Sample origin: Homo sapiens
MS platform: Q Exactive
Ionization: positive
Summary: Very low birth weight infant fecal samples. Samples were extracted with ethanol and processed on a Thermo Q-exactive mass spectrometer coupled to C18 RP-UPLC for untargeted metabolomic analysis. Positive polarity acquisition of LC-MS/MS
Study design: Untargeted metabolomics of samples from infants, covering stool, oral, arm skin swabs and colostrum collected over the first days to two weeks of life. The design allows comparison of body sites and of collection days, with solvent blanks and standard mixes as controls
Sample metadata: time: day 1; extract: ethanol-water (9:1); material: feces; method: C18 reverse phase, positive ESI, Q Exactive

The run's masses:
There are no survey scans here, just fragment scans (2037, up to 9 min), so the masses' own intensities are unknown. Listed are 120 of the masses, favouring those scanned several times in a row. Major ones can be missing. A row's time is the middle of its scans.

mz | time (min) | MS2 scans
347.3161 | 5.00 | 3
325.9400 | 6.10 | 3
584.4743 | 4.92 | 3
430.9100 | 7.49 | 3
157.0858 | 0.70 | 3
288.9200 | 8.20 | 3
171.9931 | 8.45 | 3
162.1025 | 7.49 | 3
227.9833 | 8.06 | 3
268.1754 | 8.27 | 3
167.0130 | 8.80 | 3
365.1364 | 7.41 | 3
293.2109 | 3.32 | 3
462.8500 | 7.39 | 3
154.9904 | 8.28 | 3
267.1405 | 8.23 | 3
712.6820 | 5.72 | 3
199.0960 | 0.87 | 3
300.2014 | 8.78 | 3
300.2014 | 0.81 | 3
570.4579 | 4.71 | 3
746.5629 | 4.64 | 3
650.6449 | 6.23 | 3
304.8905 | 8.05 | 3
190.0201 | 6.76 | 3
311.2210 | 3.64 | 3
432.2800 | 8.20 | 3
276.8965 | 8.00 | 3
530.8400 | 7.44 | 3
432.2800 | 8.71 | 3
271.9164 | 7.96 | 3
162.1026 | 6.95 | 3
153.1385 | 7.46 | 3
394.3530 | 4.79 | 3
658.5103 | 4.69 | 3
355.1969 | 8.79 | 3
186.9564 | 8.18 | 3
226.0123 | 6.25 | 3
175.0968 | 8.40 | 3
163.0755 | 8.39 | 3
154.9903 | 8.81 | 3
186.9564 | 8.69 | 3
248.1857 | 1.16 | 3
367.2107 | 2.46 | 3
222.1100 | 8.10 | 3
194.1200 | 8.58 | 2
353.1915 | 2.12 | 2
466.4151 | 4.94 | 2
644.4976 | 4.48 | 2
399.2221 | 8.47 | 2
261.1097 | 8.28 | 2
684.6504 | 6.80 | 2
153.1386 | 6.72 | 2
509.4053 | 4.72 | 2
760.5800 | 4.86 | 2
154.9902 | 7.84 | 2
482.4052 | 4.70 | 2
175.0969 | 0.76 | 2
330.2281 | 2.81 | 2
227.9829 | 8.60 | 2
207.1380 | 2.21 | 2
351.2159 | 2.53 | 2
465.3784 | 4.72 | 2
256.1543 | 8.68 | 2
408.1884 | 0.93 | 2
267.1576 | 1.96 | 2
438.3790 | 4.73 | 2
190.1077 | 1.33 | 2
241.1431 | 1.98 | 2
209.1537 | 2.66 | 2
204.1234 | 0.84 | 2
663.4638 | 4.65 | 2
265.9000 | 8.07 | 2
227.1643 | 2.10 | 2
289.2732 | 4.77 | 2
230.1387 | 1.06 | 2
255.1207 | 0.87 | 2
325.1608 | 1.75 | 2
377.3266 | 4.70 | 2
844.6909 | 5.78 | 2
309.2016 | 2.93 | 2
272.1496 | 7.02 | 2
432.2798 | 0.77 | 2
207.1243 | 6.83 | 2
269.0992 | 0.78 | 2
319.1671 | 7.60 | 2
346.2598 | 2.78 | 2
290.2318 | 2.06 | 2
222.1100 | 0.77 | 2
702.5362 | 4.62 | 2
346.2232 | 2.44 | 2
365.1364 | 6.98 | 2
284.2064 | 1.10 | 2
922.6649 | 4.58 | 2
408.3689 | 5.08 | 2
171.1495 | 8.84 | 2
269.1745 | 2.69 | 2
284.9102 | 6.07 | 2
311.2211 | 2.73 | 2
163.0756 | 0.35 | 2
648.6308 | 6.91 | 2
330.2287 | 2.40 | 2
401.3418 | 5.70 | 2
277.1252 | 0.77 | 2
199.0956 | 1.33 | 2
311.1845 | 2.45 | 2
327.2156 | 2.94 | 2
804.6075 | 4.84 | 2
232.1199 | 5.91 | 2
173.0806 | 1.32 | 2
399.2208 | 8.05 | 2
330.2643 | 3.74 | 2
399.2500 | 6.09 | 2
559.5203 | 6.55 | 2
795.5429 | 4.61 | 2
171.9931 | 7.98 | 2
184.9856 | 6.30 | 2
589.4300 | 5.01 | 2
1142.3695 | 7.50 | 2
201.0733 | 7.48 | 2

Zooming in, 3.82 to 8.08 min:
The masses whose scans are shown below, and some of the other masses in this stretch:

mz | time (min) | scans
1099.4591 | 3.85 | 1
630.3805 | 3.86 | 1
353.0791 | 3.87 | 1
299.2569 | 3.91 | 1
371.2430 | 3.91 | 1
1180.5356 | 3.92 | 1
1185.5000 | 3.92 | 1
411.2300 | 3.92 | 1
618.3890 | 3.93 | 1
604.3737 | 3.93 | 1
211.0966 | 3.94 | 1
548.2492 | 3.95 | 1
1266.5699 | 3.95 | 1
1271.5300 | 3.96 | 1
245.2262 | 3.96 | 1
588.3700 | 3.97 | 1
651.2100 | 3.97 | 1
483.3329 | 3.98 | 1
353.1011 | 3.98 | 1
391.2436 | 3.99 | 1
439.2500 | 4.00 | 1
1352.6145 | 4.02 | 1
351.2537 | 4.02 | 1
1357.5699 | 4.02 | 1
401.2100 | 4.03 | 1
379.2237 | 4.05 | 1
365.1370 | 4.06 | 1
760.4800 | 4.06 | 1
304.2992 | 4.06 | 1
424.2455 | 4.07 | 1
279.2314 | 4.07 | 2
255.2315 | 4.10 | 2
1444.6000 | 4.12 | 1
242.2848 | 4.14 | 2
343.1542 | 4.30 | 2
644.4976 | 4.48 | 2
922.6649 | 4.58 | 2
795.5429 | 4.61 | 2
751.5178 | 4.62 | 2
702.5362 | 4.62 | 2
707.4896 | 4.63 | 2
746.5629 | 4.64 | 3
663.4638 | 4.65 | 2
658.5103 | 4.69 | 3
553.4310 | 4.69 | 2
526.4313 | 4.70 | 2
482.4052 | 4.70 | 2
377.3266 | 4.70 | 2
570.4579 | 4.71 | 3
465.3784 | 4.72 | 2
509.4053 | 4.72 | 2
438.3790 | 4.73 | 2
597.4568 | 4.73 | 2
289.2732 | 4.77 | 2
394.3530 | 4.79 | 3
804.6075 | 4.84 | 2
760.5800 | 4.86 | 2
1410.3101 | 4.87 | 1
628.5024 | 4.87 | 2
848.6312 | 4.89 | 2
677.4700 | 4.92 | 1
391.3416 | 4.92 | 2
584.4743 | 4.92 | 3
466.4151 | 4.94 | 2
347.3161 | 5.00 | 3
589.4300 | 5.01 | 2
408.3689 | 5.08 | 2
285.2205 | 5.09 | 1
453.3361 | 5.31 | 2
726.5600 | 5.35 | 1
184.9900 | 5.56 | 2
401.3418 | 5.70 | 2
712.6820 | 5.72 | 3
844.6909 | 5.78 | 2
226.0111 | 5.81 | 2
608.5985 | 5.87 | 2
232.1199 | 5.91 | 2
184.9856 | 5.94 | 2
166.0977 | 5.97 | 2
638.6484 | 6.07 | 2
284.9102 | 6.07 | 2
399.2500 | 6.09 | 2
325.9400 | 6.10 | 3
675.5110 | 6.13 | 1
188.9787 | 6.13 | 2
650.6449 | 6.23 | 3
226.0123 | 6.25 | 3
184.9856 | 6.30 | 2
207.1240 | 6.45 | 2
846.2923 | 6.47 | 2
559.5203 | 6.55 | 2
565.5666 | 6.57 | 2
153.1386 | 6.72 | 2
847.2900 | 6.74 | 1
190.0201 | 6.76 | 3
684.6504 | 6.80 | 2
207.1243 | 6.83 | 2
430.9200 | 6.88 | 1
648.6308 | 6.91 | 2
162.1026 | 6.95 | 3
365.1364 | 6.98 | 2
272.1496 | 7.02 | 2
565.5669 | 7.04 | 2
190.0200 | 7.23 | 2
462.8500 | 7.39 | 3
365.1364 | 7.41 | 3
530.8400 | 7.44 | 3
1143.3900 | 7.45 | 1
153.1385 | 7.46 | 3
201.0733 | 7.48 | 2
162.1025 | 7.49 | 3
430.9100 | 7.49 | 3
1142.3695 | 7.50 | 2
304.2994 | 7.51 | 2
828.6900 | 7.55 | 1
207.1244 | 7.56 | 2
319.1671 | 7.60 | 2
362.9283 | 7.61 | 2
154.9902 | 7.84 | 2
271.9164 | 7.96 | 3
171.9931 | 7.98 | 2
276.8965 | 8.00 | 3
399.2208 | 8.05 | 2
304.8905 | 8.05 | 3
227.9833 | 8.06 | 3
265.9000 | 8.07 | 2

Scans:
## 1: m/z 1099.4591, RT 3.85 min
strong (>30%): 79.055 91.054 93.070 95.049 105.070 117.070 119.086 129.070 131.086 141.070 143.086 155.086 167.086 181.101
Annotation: Fragments with one fitting formula: 155.086 C12H11+, 143.086 C11H11+, 141.070 C11H9+, 131.086 C10H11+, 129.070 C10H9+, 119.086 C9H11+, 117.070 C9H9+, 105.070 C8H9+, 95.049 C6H7O+, 93.070 C7H9+, 91.054 C7H7+, 79.055 C6H7+.

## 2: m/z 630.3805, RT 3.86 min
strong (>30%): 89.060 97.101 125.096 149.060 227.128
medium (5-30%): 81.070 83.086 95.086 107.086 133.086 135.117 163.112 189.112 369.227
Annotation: Likely formula C32H52O11 ([M+NH4]+, ion C32H56NO11+). Estimated probability 0.70.
Peaks: m/z 81.070 C6H9+; m/z 83.086 C6H11+; m/z 89.060 C4H9O2+; m/z 95.086 C7H11+; m/z 97.101 C7H13+; m/z 107.086 C8H11+; m/z 125.096 C8H13O+; m/z 133.086 C6H13O3+; m/z 135.117 C10H15+; m/z 149.060 C9H9O2+; m/z 163.112 C11H15O+; m/z 189.112 C9H17O4+; m/z 227.128 C12H19O4+; m/z 369.227 C20H33O6+

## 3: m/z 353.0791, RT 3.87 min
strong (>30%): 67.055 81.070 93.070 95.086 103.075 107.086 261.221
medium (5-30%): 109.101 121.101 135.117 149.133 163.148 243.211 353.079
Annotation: Fragments with one fitting formula: 149.133 C11H17+, 135.117 C10H15+, 121.101 C9H13+, 109.101 C8H13+, 107.086 C8H11+, 103.075 C5H11O2+, 95.086 C7H11+, 93.070 C7H9+, 81.070 C6H9+, 67.055 C5H7+.

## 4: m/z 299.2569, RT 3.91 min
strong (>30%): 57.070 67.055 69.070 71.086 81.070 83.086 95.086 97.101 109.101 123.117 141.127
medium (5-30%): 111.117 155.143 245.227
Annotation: Likely formula C18H34O3 ([M+H]+, ion C18H35O3+). Estimated probability 0.84. Class: Fatty Acyls.
Candidates for C18H34O3 [M+H]+, with the chance of each: 0.46 9-Oxooctadecanoic acid, CCCCCCCCCC(=O)CCCCCCCC(=O)O; 0.05 10-Oxooctadecanoic acid, CCCCCCCCC(=O)CCCCCCCCC(=O)O; 0.04 FA 18:1+1O, CCCCCCCCC1OC1CCCCCCCC(=O)O; 0.45 something else
Peaks: m/z 57.070 C4H9+; m/z 67.055 C5H7+; m/z 69.070 C5H9+; m/z 71.086 C5H11+; m/z 81.070 C6H9+; m/z 83.086 C6H11+; m/z 95.086 C7H11+; m/z 97.101 C7H13+; m/z 109.101 C8H13+; m/z 111.117 C8H15+; m/z 123.117 C9H15+; m/z 141.127 C9H17O+; m/z 155.143 C10H19O+; m/z 245.227 C18H29+

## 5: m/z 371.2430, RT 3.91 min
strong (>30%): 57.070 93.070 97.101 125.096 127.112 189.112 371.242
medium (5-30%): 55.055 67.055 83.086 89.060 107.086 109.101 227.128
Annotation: Ion formula probably C20H35O6+. Estimated probability 0.88.
Peaks: m/z 55.055 C4H7+; m/z 57.070 C4H9+; m/z 67.055 C5H7+; m/z 83.086 C6H11+; m/z 89.060 C4H9O2+; m/z 93.070 C7H9+; m/z 97.101 C7H13+; m/z 107.086 C8H11+; m/z 109.101 C8H13+; m/z 125.096 C8H13O+; m/z 127.112 C8H15O+; m/z 189.112 C9H17O4+; m/z 227.128 C12H19O4+; m/z 371.242 C20H35O6+ (precursor)

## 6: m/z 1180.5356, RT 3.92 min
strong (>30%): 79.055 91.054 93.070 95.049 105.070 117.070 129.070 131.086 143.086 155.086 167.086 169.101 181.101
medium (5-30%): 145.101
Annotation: Fragments with one fitting formula: 169.101 C13H13+, 155.086 C12H11+, 145.101 C11H13+, 143.086 C11H11+, 131.086 C10H11+, 129.070 C10H9+, 117.070 C9H9+, 105.070 C8H9+, 95.049 C6H7O+, 93.070 C7H9+, 91.054 C7H7+, 79.055 C6H7+.

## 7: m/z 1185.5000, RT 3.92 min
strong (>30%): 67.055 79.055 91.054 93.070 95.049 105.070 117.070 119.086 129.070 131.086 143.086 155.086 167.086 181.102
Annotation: Fragments with one fitting formula: 155.086 C12H11+, 143.086 C11H11+, 131.086 C10H11+, 129.070 C10H9+, 119.086 C9H11+, 117.070 C9H9+, 105.070 C8H9+, 95.049 C6H7O+, 93.070 C7H9+, 91.054 C7H7+, 79.055 C6H7+, 67.055 C5H7+.

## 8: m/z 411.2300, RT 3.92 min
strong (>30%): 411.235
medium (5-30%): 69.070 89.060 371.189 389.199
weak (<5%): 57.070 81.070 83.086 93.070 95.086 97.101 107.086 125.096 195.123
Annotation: Fragments with one fitting formula: 107.086 C8H11+, 97.101 C7H13+, 95.086 C7H11+, 93.070 C7H9+, 89.060 C4H9O2+, 83.086 C6H11+, 81.070 C6H9+, 69.070 C5H9+, 57.070 C4H9+.

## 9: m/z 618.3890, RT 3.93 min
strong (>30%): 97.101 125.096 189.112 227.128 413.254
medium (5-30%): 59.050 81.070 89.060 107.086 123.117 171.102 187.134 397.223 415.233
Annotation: Ion formula probably C31H56NO11+.
Peaks: m/z 59.050 C3H7O+; m/z 81.070 C6H9+; m/z 89.060 C4H9O2+; m/z 97.101 C7H13+; m/z 107.086 C8H11+; m/z 123.117 C9H15+; m/z 125.096 C8H13O+; m/z 171.102 C9H15O3+; m/z 187.134 C10H19O3+; m/z 189.112 C9H17O4+; m/z 227.128 C12H19O4+; m/z 397.223 C21H33O7+; m/z 413.254 C22H37O7+; m/z 415.233 C21H35O8+

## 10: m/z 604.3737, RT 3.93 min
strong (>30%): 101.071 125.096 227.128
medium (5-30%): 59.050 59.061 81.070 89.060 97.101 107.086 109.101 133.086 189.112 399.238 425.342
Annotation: Fragments with one fitting formula: 133.086 C6H13O3+, 125.096 C8H13O+, 109.101 C8H13+, 107.086 C8H11+, 101.071 C4H9N2O+, 97.101 C7H13+, 89.060 C4H9O2+, 81.070 C6H9+, 59.061 C2H7N2+, 59.050 C3H7O+.

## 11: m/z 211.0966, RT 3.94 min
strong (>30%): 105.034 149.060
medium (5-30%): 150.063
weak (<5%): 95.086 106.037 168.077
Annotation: [M+H]+ of C11H14O4; a weak lead is 2-(2-Hydroxyethoxy)ethyl benzoate, O=C(OCCOCCO)c1ccccc1 or something close to it. Estimated probability 0.52. Class: Benzene and substituted derivatives.
Candidates for C11H14O4 [M+H]+, with the chance of each: 0.44 2-(2-Hydroxyethoxy)ethyl benzoate, O=C(OCCOCCO)c1ccccc1; 0.56 something else
Peaks: m/z 105.034 C7H5O+; m/z 149.060 C9H9O2+

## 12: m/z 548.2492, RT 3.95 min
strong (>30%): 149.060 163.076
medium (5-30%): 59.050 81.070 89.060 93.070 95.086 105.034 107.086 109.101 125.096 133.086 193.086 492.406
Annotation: Ion formula probably C28H38NO10+. Estimated probability 0.57.
Peaks: m/z 59.050 C3H7O+; m/z 81.070 C6H9+; m/z 89.060 C4H9O2+; m/z 93.070 C7H9+; m/z 95.086 C7H11+; m/z 105.034 C7H5O+; m/z 107.086 C8H11+; m/z 109.101 C8H13+; m/z 125.096 C8H13O+; m/z 133.086 C6H13O3+; m/z 149.060 C9H9O2+; m/z 163.076 C10H11O2+; m/z 193.086 C11H13O3+

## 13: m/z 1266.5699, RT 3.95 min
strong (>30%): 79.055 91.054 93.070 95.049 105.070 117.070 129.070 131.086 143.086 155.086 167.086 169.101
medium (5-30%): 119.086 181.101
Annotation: Fragments with one fitting formula: 169.101 C13H13+, 155.086 C12H11+, 143.086 C11H11+, 131.086 C10H11+, 129.070 C10H9+, 119.086 C9H11+, 117.070 C9H9+, 105.070 C8H9+, 95.049 C6H7O+, 93.070 C7H9+, 91.054 C7H7+, 79.055 C6H7+.

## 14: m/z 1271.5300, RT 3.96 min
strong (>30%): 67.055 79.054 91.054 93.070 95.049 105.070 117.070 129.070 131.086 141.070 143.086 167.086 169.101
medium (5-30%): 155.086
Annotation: Fragments with one fitting formula: 169.101 C13H13+, 155.086 C12H11+, 143.086 C11H11+, 141.070 C11H9+, 131.086 C10H11+, 129.070 C10H9+, 117.070 C9H9+, 105.070 C8H9+, 95.049 C6H7O+, 93.070 C7H9+, 91.054 C7H7+, 79.054 C6H7+, 67.055 C5H7+.

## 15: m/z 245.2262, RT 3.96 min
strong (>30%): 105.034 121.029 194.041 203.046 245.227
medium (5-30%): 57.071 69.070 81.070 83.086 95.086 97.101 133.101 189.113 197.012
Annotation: The ion is C18H29+. Much of the strong signal is not assigned to this ion.

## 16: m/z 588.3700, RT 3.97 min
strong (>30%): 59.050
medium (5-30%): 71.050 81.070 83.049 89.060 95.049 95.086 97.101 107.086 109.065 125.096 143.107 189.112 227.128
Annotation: Tentative formulas, best first: C37H50NO5+ 0.27. Fragments with one fitting formula: 143.107 C8H15O2+, 125.096 C8H13O+, 109.065 C7H9O+, 107.086 C8H11+, 97.101 C7H13+, 95.086 C7H11+, 95.049 C6H7O+, 89.060 C4H9O2+, 83.049 C5H7O+, 81.070 C6H9+, 71.050 C4H7O+, 59.050 C3H7O+.

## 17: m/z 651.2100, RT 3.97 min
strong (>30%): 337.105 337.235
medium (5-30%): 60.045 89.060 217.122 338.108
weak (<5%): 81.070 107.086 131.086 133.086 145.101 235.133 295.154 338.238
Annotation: Fragments with one fitting formula: 89.060 C4H9O2+, 60.045 C2H6NO+.

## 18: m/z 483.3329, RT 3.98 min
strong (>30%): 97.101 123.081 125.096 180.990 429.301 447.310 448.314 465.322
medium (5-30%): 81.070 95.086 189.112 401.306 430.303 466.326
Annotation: Ion formula probably C27H47O7+. This scan alone may not settle the call. Estimated probability 0.78.
Peaks: m/z 81.070 C6H9+; m/z 95.086 C7H11+; m/z 97.101 C7H13+; m/z 123.081 C8H11O+; m/z 125.096 C8H13O+; m/z 189.112 C9H17O4+; m/z 401.306 C26H41O3+; m/z 429.301 C27H41O4+; m/z 447.310 C27H43O5+; m/z 465.322 C27H45O6+

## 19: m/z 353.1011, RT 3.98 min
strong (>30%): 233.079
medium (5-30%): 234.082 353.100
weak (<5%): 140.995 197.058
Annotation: Ion formula probably C18H18NaO6+. Estimated probability 0.65.
Peaks: m/z 233.079 C11H14NaO4+; m/z 353.100 C18H18NaO6+ (precursor)

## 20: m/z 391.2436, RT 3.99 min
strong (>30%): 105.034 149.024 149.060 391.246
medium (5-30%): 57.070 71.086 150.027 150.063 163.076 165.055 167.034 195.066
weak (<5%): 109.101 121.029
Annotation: Likely formula C21H36O5 ([M+Na]+, ion C21H36NaO5+). This scan alone may not settle the call. Estimated probability 0.81.
Peaks: m/z 57.070 C4H9+; m/z 71.086 C5H11+; m/z 105.034 C7H5O+; m/z 149.024 C8H5O3+; m/z 149.060 C9H9O2+; m/z 163.076 C10H11O2+; m/z 165.055 C9H9O3+; m/z 167.034 C8H7O4+; m/z 195.066 C10H11O4+; m/z 391.246 C21H36NaO5+ (precursor)

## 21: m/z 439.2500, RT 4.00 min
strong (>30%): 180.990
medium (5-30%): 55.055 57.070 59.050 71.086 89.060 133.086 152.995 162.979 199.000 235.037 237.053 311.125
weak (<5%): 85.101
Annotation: Fragments with one fitting formula: 133.086 C6H13O3+, 89.060 C4H9O2+, 71.086 C5H11+, 59.050 C3H7O+, 57.070 C4H9+, 55.055 C4H7+.

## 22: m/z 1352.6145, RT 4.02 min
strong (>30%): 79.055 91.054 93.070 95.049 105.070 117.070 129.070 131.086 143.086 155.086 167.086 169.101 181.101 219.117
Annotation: Fragments with one fitting formula: 169.101 C13H13+, 155.086 C12H11+, 143.086 C11H11+, 131.086 C10H11+, 129.070 C10H9+, 117.070 C9H9+, 105.070 C8H9+, 95.049 C6H7O+, 93.070 C7H9+, 91.054 C7H7+, 79.055 C6H7+.

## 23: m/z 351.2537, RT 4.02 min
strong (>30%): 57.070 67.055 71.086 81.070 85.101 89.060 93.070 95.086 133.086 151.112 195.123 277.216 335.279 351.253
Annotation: Likely formula C21H34O4 ([M+H]+, ion C21H35O4+). Estimated probability 0.75.
Candidates for C21H34O4 [M+H]+, with the chance of each: 0.06 10-Gingerol, CCCCCCCCCC(O)CC(=O)CCc1ccc(O)c(OC)c1; 0.94 something else
Peaks: m/z 57.070 C4H9+; m/z 67.055 C5H7+; m/z 71.086 C5H11+; m/z 81.070 C6H9+; m/z 85.101 C6H13+; m/z 93.070 C7H9+; m/z 95.086 C7H11+; m/z 151.112 C10H15O+; m/z 277.216 C18H29O2+; m/z 351.253 C21H35O4+ (precursor)

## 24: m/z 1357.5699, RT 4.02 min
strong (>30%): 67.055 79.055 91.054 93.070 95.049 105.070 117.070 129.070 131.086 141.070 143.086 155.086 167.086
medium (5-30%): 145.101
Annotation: Fragments with one fitting formula: 155.086 C12H11+, 145.101 C11H13+, 143.086 C11H11+, 141.070 C11H9+, 131.086 C10H11+, 129.070 C10H9+, 117.070 C9H9+, 105.070 C8H9+, 95.049 C6H7O+, 93.070 C7H9+, 91.054 C7H7+, 79.055 C6H7+, 67.055 C5H7+.

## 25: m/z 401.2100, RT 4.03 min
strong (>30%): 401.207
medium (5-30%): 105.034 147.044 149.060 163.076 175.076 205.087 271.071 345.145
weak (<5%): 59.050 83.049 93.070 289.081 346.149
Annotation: Fragments with one fitting formula: 93.070 C7H9+, 83.049 C5H7O+, 59.050 C3H7O+.

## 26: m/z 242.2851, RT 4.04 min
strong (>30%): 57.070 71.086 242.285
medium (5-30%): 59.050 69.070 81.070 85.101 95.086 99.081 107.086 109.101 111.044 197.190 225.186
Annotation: Ion formula probably C16H36N+.

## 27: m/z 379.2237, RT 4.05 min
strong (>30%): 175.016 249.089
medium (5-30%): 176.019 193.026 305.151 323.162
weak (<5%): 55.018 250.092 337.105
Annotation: Tentative formulas, best first: C18H36O6P+ 0.42.

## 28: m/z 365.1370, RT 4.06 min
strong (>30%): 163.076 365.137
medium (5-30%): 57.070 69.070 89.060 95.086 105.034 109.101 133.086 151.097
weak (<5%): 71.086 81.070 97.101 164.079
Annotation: [M+Na]+ of C20H22O5; a weak lead is Di(propylene glycol) dibenzoate, CC(COCC(C)OC(=O)c1ccccc1)OC(=O)c1ccccc1 or something close to it. This ion alone may not settle the call. Estimated probability 0.68.
Peaks: m/z 57.070 C4H9+; m/z 69.070 C5H9+; m/z 71.086 C5H11+; m/z 81.070 C6H9+; m/z 95.086 C7H11+; m/z 97.101 C7H13+; m/z 105.034 C7H5O+; m/z 109.101 C8H13+; m/z 151.097 C6H15O4+; m/z 163.076 C10H11O2+; m/z 365.137 C20H22NaO5+ (precursor)

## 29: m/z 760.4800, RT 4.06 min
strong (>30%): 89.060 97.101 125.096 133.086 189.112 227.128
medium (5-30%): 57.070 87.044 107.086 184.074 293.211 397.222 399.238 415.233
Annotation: Ion formula probably C39H70NO13+. This ion alone may not settle the call. Estimated probability 0.67.
Peaks: m/z 57.070 C4H9+; m/z 87.044 C4H7O2+; m/z 89.060 C4H9O2+; m/z 97.101 C7H13+; m/z 107.086 C8H11+; m/z 125.096 C8H13O+; m/z 133.086 C6H13O3+; m/z 189.112 C9H17O4+; m/z 227.128 C12H19O4+; m/z 293.211 C18H29O3+; m/z 397.222 C21H33O7+; m/z 399.238 C21H35O7+; m/z 415.233 C21H35O8+

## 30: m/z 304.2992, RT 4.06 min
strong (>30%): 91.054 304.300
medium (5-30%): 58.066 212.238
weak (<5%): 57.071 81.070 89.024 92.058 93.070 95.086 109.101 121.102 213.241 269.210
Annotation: [M]+ of C21H38N; a weak lead is Benzododecinium, CCCCCCCCCCCC[N+](C)(C)Cc1ccccc1 or something close to it. Estimated probability 0.52. Class: Benzene and substituted derivatives.
Peaks: m/z 57.071 C4H9+; m/z 58.066 C3H8N+; m/z 81.070 C6H9+; m/z 91.054 C7H7+; m/z 93.070 C7H9+; m/z 95.086 C7H11+; m/z 109.101 C8H13+; m/z 121.102 C9H13+; m/z 212.238 C14H30N+; m/z 304.300 C21H38N+ (precursor)

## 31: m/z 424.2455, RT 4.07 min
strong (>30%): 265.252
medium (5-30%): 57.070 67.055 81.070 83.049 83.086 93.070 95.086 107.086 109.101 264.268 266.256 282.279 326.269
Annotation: Tentative formulas, best first: C19H39NO7P+ 0.78. The first would be C19H38NO7P as [M+H]+. If C19H39NO7P+: assigned product ions: 326.269 C19H36NO3+, 282.279 C18H36NO+, 265.252 C18H33O+, 264.268 C18H34N+, 109.101 C8H13+, 107.086 C8H11+, 95.086 C7H11+, 93.070 C7H9+, 83.086 C6H11+, 83.049 C5H7O+, 81.070 C6H9+, 67.055 C5H7+, 57.070 C4H9+. Precursor loses H3PO4 to 326.269.

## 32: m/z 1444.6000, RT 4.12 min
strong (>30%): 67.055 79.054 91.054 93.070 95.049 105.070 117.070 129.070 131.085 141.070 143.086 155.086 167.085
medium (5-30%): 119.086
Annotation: Fragments with one fitting formula: 155.086 C12H11+, 143.086 C11H11+, 141.070 C11H9+, 131.085 C10H11+, 129.070 C10H9+, 119.086 C9H11+, 117.070 C9H9+, 105.070 C8H9+, 95.049 C6H7O+, 93.070 C7H9+, 91.054 C7H7+, 79.054 C6H7+, 67.055 C5H7+.

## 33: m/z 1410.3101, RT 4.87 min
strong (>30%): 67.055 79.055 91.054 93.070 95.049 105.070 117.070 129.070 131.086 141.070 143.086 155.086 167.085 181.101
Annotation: Fragments with one fitting formula: 155.086 C12H11+, 143.086 C11H11+, 141.070 C11H9+, 131.086 C10H11+, 129.070 C10H9+, 117.070 C9H9+, 105.070 C8H9+, 95.049 C6H7O+, 93.070 C7H9+, 91.054 C7H7+, 79.055 C6H7+, 67.055 C5H7+.

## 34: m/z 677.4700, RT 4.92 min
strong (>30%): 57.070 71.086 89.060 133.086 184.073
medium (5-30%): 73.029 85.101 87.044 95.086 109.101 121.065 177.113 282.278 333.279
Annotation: Fragments with one fitting formula: 133.086 C6H13O3+, 109.101 C8H13+, 95.086 C7H11+, 89.060 C4H9O2+, 87.044 C4H7O2+, 85.101 C6H13+, 73.029 C3H5O2+, 71.086 C5H11+, 57.070 C4H9+.

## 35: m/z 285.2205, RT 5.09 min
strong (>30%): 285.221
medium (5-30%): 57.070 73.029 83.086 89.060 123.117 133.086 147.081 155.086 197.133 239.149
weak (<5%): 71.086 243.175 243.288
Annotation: Likely formula C20H28O ([M+H]+, ion C20H29O+). Estimated probability 0.76. Class: Prenol lipids.
Candidates for C20H28O [M+H]+, with the chance of each: 0.49 7-Dehydroabietanone, CC(C)c1ccc2c(c1)C(=O)CC1C(C)(C)CCCC21C; 0.51 something else
Peaks: m/z 57.070 C4H9+; m/z 71.086 C5H11+; m/z 83.086 C6H11+; m/z 123.117 C9H15+; m/z 147.081 C10H11O+; m/z 155.086 C12H11+; m/z 197.133 C15H17+; m/z 243.175 C17H23O+; m/z 285.221 C20H29O+ (precursor)

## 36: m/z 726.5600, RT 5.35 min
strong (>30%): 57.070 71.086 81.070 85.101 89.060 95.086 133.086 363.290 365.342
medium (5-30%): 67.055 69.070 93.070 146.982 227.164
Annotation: Fragments with one fitting formula: 133.086 C6H13O3+, 95.086 C7H11+, 93.070 C7H9+, 89.060 C4H9O2+, 85.101 C6H13+, 81.070 C6H9+, 71.086 C5H11+, 69.070 C5H9+, 67.055 C5H7+, 57.070 C4H9+.

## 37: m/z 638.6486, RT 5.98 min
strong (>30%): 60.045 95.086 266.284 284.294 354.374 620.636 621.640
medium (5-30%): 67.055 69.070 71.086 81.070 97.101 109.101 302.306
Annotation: A weak lead: Cer 41:0;O2, C41H83NO3, [M+H]+. Estimated probability 0.62.
Peaks: m/z 60.045 C2H6NO+; m/z 67.055 C5H7+; m/z 69.070 C5H9+; m/z 71.086 C5H11+; m/z 81.070 C6H9+; m/z 95.086 C7H11+; m/z 97.101 C7H13+; m/z 109.101 C8H13+; m/z 266.284 C18H36N+; m/z 284.294 C18H38NO+; m/z 302.306 C18H40NO2+; m/z 354.374 C23H48NO+; m/z 620.636 C41H82NO2+

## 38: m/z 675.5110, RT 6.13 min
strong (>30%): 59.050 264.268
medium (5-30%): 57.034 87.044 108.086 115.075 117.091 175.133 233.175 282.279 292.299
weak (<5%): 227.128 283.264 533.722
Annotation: Fragments with one fitting formula: 117.091 C6H13O2+, 115.075 C6H11O2+, 87.044 C4H7O2+, 59.050 C3H7O+, 57.034 C3H5O+.

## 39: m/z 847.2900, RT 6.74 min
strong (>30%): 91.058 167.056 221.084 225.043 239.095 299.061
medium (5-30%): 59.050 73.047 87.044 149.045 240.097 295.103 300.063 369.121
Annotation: Reads as siloxane background ion. Estimated probability 0.95.

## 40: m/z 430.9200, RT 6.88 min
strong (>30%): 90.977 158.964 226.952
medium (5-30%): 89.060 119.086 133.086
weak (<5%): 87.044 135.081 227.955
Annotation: Fragments with one fitting formula: 133.086 C6H13O3+, 119.086 C9H11+, 89.060 C4H9O2+.

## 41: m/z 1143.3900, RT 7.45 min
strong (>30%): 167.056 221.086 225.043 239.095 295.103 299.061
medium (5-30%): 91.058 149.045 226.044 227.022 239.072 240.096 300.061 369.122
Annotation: Reads as siloxane background ion. Estimated probability 0.95.

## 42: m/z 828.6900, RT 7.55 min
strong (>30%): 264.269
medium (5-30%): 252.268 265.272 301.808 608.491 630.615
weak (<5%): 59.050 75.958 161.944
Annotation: A weak lead: HexCer 42:1;O3, C48H93NO9, [M+H]+. This scan alone may not settle the call. Estimated probability 0.66.
Peaks: m/z 59.050 C3H7O+; m/z 252.268 C17H34N+; m/z 264.269 C18H34N+

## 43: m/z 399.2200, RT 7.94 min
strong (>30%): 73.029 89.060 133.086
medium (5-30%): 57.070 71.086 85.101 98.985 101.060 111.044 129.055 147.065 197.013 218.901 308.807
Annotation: Likely formula C17H34O10 ([M+H]+, ion C17H35O10+). Estimated probability 0.89.
Candidates for C17H34O10 [M+H]+, with the chance of each: 0.17 O=COCCOCCOCCOCCOCCOCCOCCOCCO (in silico); 0.15 O=C(O)CCOCCOCCOCCOCCOCCOCCOCCO; 0.68 something else
Peaks: m/z 57.070 C4H9+; m/z 71.086 C5H11+; m/z 73.029 C3H5O2+; m/z 85.101 C6H13+; m/z 89.060 C4H9O2+; m/z 101.060 C5H9O2+; m/z 111.044 C6H7O2+; m/z 129.055 C6H9O3+; m/z 133.086 C6H13O3+; m/z 147.065 C6H11O4+

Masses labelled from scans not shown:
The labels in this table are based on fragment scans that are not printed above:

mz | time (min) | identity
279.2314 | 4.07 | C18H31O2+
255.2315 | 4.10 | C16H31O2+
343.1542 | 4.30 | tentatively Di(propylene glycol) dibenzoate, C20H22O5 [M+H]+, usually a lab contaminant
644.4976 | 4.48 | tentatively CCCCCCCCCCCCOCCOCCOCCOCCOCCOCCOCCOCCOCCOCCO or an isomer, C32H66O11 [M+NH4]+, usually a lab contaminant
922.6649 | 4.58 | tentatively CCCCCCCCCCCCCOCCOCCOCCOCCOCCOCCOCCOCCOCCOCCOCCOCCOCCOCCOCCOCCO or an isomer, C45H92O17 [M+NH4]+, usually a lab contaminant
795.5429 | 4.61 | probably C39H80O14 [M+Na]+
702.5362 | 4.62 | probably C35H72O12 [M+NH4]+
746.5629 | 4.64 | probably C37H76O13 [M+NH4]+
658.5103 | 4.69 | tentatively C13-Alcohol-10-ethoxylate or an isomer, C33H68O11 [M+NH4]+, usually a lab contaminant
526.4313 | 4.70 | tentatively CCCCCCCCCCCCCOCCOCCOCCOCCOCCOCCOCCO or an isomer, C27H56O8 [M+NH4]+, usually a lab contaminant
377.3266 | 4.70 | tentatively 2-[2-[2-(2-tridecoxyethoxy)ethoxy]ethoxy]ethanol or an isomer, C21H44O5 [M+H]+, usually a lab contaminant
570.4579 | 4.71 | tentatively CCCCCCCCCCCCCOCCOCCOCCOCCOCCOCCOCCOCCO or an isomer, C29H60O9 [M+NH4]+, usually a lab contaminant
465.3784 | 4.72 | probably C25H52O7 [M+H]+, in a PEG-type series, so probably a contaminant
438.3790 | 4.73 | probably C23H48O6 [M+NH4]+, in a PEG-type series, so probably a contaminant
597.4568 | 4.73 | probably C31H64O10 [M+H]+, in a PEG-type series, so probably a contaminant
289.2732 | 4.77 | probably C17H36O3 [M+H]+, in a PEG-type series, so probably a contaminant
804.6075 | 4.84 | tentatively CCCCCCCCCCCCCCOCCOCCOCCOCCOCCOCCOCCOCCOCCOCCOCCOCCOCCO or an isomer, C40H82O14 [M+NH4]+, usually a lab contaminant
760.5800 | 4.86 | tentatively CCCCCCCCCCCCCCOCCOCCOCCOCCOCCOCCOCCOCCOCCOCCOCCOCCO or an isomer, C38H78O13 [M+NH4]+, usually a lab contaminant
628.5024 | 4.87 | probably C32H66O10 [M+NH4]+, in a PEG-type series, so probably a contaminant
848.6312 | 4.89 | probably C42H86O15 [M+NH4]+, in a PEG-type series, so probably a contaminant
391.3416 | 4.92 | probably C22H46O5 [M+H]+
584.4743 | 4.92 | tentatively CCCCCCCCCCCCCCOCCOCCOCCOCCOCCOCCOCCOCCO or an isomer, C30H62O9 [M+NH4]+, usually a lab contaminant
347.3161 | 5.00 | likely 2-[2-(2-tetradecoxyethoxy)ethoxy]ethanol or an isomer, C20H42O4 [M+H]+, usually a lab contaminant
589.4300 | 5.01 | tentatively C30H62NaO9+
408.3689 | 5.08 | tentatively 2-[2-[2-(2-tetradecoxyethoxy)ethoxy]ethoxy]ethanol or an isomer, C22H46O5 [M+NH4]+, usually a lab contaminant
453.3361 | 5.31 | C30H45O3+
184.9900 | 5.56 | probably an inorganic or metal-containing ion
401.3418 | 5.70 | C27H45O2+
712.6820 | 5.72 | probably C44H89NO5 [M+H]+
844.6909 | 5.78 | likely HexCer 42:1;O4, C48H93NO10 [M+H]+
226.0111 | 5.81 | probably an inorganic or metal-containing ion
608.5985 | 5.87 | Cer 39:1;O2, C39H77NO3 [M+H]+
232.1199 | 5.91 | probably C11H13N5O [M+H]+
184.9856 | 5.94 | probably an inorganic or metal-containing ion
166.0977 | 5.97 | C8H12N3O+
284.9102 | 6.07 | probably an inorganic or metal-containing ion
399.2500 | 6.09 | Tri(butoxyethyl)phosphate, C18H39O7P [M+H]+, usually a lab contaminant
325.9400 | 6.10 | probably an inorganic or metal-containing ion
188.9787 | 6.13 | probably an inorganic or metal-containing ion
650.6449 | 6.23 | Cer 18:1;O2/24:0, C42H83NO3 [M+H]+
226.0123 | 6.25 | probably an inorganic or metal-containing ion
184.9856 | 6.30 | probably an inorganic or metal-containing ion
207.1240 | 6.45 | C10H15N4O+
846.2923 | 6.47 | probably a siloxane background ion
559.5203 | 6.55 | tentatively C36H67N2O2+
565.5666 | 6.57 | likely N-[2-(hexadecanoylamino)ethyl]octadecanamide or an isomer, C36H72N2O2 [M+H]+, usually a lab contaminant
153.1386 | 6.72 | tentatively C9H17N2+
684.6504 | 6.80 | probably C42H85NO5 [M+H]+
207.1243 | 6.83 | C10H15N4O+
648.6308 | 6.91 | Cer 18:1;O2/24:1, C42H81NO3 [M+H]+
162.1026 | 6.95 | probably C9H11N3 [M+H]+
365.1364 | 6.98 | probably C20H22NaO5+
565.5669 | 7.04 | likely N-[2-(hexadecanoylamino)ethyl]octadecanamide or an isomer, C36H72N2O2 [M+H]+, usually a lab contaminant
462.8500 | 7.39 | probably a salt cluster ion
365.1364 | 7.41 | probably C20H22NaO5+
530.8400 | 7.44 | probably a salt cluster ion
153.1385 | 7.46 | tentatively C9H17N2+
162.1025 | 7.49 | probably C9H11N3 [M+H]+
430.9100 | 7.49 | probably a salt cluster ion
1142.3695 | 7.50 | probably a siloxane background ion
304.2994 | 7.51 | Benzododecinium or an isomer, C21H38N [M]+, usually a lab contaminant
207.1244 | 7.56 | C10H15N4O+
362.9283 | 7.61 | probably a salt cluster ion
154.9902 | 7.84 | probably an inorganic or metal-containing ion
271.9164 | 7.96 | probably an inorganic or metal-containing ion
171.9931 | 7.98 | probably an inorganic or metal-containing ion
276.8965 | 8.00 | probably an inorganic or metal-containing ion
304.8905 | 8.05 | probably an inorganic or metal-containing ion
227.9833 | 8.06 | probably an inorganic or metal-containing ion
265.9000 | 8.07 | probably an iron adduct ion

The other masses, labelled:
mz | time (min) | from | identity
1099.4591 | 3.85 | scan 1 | unlabelled
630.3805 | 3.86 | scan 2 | probably C32H52O11 [M+NH4]+
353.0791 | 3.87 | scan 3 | unlabelled
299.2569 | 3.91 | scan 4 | probably C18H34O3 [M+H]+
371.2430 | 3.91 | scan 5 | tentatively C20H35O6+
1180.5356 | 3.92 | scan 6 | unlabelled
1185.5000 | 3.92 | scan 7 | unlabelled
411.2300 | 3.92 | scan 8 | unlabelled
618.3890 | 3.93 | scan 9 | tentatively C31H56NO11+
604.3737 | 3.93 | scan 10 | unlabelled
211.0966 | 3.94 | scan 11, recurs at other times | tentatively 2-(2-Hydroxyethoxy)ethyl benzoate or an isomer, C11H14O4 [M+H]+, usually a lab contaminant (perhaps background, or a peak's tail)
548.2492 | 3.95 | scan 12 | tentatively C28H38NO10+
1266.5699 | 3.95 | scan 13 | unlabelled
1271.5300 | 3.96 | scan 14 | unlabelled
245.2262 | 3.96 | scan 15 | probably C18H29+ (the spectrum may be mixed)
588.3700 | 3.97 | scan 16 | unlabelled
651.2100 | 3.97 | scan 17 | unlabelled
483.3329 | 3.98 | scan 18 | tentatively C27H47O7+
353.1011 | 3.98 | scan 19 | tentatively C18H18NaO6+
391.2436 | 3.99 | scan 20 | probably C21H36O5 [M+Na]+
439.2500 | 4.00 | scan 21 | unlabelled
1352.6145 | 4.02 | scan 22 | unlabelled
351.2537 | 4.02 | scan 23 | probably C21H34O4 [M+H]+
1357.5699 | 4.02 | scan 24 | unlabelled
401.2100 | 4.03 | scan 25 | unlabelled
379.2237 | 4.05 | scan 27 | unlabelled
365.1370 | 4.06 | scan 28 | tentatively Di(propylene glycol) dibenzoate or an isomer, C20H22O5 [M+Na]+, usually a lab contaminant
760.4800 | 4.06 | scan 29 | tentatively C39H70NO13+
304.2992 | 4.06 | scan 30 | tentatively Benzododecinium or an isomer, C21H38N [M]+, usually a lab contaminant
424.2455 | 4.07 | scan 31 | unlabelled
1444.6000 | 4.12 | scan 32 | unlabelled
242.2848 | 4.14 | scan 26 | tentatively C16H36N+
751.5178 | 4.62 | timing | probably [M+Na]+ of the molecule that gives 746.5629 (C37H76O13)
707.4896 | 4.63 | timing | probably [M+Na]+ of the molecule that gives 702.5362 (C35H72O12)
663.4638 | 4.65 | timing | probably [M+Na]+ of the molecule that gives 658.5103 (tentatively C13-Alcohol-10-ethoxylate or an isomer), usually a lab contaminant
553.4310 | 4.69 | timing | probably [M+H]+ of the molecule that gives 570.4579 (tentatively CCCCCCCCCCCCCOCCOCCOCCOCCOCCOCCOCCOCCO or an isomer), usually a lab contaminant
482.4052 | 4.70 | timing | probably [M+NH4]+ of the molecule that gives 465.3784 (C25H52O7), in a PEG-type series, so probably a contaminant
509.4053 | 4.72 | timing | probably [M+H]+ of the molecule that gives 526.4313 (tentatively CCCCCCCCCCCCCOCCOCCOCCOCCOCCOCCOCCO or an isomer), usually a lab contaminant
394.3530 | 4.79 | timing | probably [M+NH4]+ of the molecule that gives 377.3266 (C21H44O5), usually a lab contaminant
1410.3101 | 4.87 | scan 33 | unlabelled
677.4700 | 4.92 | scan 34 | unlabelled
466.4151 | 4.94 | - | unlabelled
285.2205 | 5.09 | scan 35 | probably C20H28O [M+H]+
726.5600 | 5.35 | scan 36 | unlabelled
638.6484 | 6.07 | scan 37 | tentatively Cer 41:0;O2, C41H83NO3 [M+H]+
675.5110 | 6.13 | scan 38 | unlabelled
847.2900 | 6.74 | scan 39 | probably a siloxane background ion
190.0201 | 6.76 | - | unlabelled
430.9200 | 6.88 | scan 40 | unlabelled
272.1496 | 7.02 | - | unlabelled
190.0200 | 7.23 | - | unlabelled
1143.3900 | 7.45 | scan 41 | probably a siloxane background ion
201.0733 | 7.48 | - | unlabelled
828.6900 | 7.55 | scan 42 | tentatively HexCer 42:1;O3, C48H93NO9 [M+H]+
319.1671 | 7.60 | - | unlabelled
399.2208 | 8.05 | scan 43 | probably C17H34O10 [M+H]+

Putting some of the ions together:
- At 4.62 min, 2 masses probably come from one molecule, C35H72O12: 702.5362 [M+NH4]+ and 707.4896 [M+Na]+.
- At 4.64 min, 2 masses probably come from one molecule, C37H76O13: 746.5629 [M+NH4]+ and 751.5178 [M+Na]+.
- At 4.69 min, 2 masses probably come from one molecule, tentatively C13-Alcohol-10-ethoxylate or an isomer (C33H68O11), usually a lab contaminant: 658.5103 [M+NH4]+ and 663.4638 [M+Na]+.
- At 4.70 min, 2 masses probably come from one molecule, tentatively CCCCCCCCCCCCCOCCOCCOCCOCCOCCOCCOCCO or an isomer (C27H56O8), usually a lab contaminant: 526.4313 [M+NH4]+ and 509.4053 [M+H]+.
- At 4.70 min, 2 masses probably come from one molecule, tentatively 2-[2-[2-(2-tridecoxyethoxy)ethoxy]ethoxy]ethanol or an isomer (C21H44O5), usually a lab contaminant: 377.3266 [M+H]+ and 394.3530 [M+NH4]+.
- At 4.71 min, 2 masses probably come from one molecule, tentatively CCCCCCCCCCCCCOCCOCCOCCOCCOCCOCCOCCOCCO or an isomer (C29H60O9), usually a lab contaminant: 570.4579 [M+NH4]+ and 553.4310 [M+H]+.
- At 4.72 min, 2 masses probably come from one molecule, C25H52O7, in a PEG-type series, so probably a contaminant: 465.3784 [M+H]+ and 482.4052 [M+NH4]+.